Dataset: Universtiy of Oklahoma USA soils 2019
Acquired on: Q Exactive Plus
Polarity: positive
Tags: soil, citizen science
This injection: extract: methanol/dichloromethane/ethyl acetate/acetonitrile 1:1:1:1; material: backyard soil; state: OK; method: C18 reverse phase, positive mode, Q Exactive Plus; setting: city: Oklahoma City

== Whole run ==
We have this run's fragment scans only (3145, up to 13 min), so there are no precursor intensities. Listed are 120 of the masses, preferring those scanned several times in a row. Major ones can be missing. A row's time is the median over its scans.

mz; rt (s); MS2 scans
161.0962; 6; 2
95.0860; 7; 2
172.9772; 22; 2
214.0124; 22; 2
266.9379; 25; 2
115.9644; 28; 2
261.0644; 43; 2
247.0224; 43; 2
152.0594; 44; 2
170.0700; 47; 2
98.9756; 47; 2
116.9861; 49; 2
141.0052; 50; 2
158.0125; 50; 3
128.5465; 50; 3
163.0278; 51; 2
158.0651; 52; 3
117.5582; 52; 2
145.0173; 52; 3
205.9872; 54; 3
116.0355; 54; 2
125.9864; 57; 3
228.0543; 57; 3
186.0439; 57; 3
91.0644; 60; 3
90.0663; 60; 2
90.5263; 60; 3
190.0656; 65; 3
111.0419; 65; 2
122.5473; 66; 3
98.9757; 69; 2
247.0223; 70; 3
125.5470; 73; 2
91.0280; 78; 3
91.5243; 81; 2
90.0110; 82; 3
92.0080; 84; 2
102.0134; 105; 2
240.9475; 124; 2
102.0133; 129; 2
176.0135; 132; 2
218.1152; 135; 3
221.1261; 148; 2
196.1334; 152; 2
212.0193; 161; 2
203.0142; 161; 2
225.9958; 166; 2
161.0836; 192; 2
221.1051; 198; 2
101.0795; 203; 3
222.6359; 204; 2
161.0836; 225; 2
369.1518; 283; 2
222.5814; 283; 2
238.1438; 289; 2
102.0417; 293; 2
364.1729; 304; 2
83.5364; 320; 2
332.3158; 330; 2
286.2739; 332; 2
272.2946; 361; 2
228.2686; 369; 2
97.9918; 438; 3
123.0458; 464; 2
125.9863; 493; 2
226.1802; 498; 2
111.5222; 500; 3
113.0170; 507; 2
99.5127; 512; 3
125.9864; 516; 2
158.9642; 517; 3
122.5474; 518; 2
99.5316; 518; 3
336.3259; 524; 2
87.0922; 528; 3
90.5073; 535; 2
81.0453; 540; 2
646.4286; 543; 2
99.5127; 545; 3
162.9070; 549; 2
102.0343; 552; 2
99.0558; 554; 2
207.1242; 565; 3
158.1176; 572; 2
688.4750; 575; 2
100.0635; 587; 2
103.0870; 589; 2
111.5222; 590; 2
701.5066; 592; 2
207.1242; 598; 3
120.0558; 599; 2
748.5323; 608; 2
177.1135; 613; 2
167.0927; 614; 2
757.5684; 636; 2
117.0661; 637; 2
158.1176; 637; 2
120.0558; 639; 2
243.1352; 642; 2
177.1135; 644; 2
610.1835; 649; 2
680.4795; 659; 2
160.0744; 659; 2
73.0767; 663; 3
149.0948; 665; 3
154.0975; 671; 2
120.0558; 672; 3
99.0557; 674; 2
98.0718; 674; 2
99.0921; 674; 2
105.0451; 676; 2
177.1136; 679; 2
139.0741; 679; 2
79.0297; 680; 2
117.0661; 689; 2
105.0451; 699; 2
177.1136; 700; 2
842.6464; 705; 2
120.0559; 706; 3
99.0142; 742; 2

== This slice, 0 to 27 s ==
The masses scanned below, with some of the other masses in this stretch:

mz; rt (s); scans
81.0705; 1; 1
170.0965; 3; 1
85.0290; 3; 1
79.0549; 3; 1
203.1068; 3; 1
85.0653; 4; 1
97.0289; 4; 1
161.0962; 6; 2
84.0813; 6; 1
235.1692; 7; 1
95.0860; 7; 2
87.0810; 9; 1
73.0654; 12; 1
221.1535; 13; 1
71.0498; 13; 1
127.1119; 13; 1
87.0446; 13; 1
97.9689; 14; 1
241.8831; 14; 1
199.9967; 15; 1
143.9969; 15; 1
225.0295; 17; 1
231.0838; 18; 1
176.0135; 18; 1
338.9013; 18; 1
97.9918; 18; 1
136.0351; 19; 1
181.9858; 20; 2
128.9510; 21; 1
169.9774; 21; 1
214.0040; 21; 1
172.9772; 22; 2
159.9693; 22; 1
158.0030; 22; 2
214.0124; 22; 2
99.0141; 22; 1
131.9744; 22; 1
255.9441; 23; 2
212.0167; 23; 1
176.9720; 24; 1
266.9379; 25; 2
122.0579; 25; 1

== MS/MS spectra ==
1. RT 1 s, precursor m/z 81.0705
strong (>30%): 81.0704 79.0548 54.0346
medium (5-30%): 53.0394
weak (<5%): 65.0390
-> The ion is C6H9+. This scan alone may not settle the call.

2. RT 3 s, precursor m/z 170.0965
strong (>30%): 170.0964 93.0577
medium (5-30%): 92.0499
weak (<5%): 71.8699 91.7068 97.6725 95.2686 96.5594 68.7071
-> The ion is C12H12N+.
Peaks:
170.0964: C12H12N+ precursor
93.0577: C6H7N+•
92.0499: C6H6N+ (C6H6 lost)

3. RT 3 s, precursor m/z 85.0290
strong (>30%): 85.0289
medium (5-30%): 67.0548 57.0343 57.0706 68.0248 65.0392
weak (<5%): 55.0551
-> Likely formula C4H4O2 ([M+H]+, ion C4H5O2+).

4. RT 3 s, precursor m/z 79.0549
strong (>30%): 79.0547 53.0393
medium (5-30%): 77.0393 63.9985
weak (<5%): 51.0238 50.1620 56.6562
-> Likely formula C6H8O ([M+H-H2O]+, ion C6H7+). This scan alone may not settle the call.
Possible structures for C6H8O [M+H-H2O]+ (probability):
2,5-Dimethylfuran, Cc1ccc(C)o1 0.26
other 0.74
Peaks:
79.0547: C6H7+ precursor
53.0393: C4H5+ (C2H2 lost)
51.0238: C4H3+ (C2H4 lost)

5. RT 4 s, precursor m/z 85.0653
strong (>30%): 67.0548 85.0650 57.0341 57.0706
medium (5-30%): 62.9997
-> Likely formula C5H8O ([M+H]+, ion C5H9O+).
Possible structures for C5H8O [M+H]+ (probability):
2-Pentenal, CCC=CC=O 0.32
2-methylbicyclo[1.1.0]butan-1-ol, CC1C2CC12O 0.08
Ethyl vinyl ketone, C=CC(=O)CC 0.07
pent-3-en-2-one, CC=CC(C)=O 0.06
3-Methyl-2-butenal, CC(C)=CC=O 0.06
other 0.41
Peaks:
85.0650: C5H9O+ precursor
67.0548: C5H7+ (H2O lost)
57.0706: C4H9+ (CO lost)
57.0341: C3H5O+ (C2H4 lost)

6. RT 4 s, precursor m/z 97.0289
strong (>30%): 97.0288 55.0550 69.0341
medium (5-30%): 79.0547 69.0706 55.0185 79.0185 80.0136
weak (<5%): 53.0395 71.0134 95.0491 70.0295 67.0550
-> Likely formula C5H4O2 ([M+H]+, ion C5H5O2+).

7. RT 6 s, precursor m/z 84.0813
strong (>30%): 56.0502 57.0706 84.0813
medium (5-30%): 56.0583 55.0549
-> Likely formula C5H9N ([M+H]+, ion C5H10N+).
Possible structures for C5H9N [M+H]+ (probability):
Pentanenitrile, CCCCC#N 0.32
2-Methylbutyronitrile, CCC(C)C#N 0.21
Isovaleronitrile, CC(C)CC#N 0.06
3-methyl-1-azabicyclo[2.1.0]pentane, CC1CN2CC12 0.06
3-ethyl-2-methyl-2H-azirine, CCC1=NC1C 0.04
other 0.31
Peaks:
84.0813: C5H10N+ precursor
57.0706: C4H9+ (HCN lost)
56.0502: C3H6N+ (C2H4 lost)
55.0549: C4H7+ (CH3N lost)

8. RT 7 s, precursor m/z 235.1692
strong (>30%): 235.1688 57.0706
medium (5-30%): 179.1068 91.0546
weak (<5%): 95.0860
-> Tentatively 3,5-Ditert-butyl-4-hydroxybenzaldehyde, CC(C)(C)c1cc(C=O)cc(C(C)(C)C)c1O or a related isomer (C15H22O2, [M+H]+).
Possible structures for C15H22O2 [M+H]+ (probability):
3,5-Ditert-butyl-4-hydroxybenzaldehyde, CC(C)(C)c1cc(C=O)cc(C(C)(C)C)c1O 0.44
3,5-Di-tert-butylsalicylaldehyde, CC(C)(C)c1cc(C=O)c(O)c(C(C)(C)C)c1 0.06
other 0.50
Peaks:
235.1688: C15H23O2+ precursor
179.1068: C11H15O2+ (C4H8 lost)
95.0860: C7H11+
91.0546: C7H7+
57.0706: C4H9+

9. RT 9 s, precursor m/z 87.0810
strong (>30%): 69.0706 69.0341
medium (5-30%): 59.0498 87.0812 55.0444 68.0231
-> Likely formula C5H10O ([M+H]+, ion C5H11O+).

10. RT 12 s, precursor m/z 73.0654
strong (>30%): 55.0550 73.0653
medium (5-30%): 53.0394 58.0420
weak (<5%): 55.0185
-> Likely formula C4H8O ([M+H]+, ion C4H9O+). Class: Organooxygen compounds.
Possible structures for C4H8O [M+H]+ (probability):
Butanone, CCC(C)=O 0.47
2-methylpropanal, CC(C)C=O 0.11
other 0.42
Peaks:
73.0653: C4H9O+ precursor
55.0550: C4H7+ (H2O lost)

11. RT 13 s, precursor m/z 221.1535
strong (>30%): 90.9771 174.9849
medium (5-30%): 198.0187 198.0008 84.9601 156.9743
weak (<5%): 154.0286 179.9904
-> The ion is C14H21O2+. This scan alone may not settle the call. Much of the strong signal is not assigned to this ion.

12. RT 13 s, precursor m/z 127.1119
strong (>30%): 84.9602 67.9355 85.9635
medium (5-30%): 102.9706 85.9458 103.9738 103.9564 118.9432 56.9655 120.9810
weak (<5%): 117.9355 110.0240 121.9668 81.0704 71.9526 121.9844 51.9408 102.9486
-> Ion formula probably C8H15O+. Much of the strong signal is not assigned to this ion.

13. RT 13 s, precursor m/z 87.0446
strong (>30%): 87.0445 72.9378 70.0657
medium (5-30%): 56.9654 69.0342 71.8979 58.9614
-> Mass differences fit H2O to 69.0342. By mass alone: 69.0342 C4H5O+.

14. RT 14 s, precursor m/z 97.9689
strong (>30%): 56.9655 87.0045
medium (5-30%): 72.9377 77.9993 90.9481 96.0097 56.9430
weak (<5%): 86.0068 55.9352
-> Likely inorganic or metal-containing ion.

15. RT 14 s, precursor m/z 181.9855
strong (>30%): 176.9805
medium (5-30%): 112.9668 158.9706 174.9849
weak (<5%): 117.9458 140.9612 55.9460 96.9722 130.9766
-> Likely inorganic or metal-containing ion.

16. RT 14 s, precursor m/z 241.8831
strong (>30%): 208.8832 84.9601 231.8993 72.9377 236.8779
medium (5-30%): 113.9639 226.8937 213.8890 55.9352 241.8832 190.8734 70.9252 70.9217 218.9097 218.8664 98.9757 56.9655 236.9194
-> Likely inorganic or metal-containing ion.

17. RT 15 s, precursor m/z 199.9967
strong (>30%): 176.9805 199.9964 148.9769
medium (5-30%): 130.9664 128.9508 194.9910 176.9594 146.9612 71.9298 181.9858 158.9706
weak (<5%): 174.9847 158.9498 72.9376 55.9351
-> Likely inorganic or metal-containing ion.

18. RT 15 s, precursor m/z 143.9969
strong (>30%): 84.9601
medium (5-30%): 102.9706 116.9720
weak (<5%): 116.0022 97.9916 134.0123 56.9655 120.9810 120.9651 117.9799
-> Likely inorganic or metal-containing ion.

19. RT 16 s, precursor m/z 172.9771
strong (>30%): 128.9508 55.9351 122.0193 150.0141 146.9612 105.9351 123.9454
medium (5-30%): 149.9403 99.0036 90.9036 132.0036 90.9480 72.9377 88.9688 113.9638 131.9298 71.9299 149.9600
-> Likely inorganic or metal-containing ion.

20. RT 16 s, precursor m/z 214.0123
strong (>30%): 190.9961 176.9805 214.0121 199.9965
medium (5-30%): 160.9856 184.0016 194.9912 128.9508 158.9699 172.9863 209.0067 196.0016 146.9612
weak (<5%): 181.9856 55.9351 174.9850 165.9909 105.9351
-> Likely inorganic or metal-containing ion.

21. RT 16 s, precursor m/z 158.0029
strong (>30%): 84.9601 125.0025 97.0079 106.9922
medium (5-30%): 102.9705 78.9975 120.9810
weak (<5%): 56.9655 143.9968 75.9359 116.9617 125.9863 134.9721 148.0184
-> Reads as calcium adduct ion (CaC6H4N3+).

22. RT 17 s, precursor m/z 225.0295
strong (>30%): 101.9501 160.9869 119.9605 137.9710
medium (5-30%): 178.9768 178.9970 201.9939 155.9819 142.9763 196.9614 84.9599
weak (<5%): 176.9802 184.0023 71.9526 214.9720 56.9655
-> Likely inorganic or metal-containing ion.

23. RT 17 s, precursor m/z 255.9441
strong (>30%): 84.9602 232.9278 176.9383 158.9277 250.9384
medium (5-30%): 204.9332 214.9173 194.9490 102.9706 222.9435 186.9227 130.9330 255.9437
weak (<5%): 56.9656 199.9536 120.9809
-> Likely inorganic or metal-containing ion.

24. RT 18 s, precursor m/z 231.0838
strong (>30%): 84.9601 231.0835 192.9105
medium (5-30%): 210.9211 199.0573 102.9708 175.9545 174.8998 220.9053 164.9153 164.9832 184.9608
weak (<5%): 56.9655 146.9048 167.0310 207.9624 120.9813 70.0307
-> Likely inorganic or metal-containing ion.

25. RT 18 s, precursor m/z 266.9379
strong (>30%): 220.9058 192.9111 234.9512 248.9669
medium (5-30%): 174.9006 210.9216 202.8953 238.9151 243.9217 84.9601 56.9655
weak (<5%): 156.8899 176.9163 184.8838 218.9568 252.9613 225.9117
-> Likely inorganic or metal-containing ion.

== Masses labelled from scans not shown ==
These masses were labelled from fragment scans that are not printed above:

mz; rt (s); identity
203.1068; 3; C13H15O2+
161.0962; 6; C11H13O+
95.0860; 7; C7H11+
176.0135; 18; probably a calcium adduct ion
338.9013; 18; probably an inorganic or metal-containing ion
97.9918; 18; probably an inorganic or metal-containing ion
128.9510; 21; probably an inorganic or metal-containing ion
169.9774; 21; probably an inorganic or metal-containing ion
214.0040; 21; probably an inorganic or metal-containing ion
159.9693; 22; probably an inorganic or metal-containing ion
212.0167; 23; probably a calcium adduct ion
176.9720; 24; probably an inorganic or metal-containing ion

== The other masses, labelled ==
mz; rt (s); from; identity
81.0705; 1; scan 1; probably C6H9+
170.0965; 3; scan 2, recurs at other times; C12H12N+ (perhaps background, or a peak's tail)
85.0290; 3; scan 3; probably C4H4O2 [M+H]+
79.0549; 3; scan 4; probably C6H8O [M+H-H2O]+
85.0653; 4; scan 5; probably C5H8O [M+H]+
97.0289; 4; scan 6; probably C5H4O2 [M+H]+
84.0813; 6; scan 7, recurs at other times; probably C5H9N [M+H]+ (perhaps background, or a peak's tail)
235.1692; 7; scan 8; tentatively 3,5-Ditert-butyl-4-hydroxybenzaldehyde or an isomer, C15H22O2 [M+H]+, usually a lab contaminant
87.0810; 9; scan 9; probably C5H10O [M+H]+
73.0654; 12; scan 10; probably C4H8O [M+H]+
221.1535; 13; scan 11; probably C14H21O2+ (the spectrum may be mixed)
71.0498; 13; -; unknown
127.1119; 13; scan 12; tentatively C8H15O+ (the spectrum may be mixed)
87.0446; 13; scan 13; unknown
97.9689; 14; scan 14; probably an inorganic or metal-containing ion
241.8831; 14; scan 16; probably an inorganic or metal-containing ion
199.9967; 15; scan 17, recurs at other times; probably an inorganic or metal-containing ion (perhaps background, or a peak's tail)
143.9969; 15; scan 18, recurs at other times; probably an inorganic or metal-containing ion (perhaps background, or a peak's tail)
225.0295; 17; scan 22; probably an inorganic or metal-containing ion
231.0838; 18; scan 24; probably an inorganic or metal-containing ion
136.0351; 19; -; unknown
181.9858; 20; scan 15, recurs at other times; probably an inorganic or metal-containing ion (perhaps background, or a peak's tail)
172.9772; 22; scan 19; probably an inorganic or metal-containing ion
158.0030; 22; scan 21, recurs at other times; probably a calcium adduct ion (perhaps background, or a peak's tail)
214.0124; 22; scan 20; probably an inorganic or metal-containing ion
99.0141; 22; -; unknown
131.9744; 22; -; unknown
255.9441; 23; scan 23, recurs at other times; probably an inorganic or metal-containing ion (perhaps background, or a peak's tail)
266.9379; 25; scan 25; probably an inorganic or metal-containing ion
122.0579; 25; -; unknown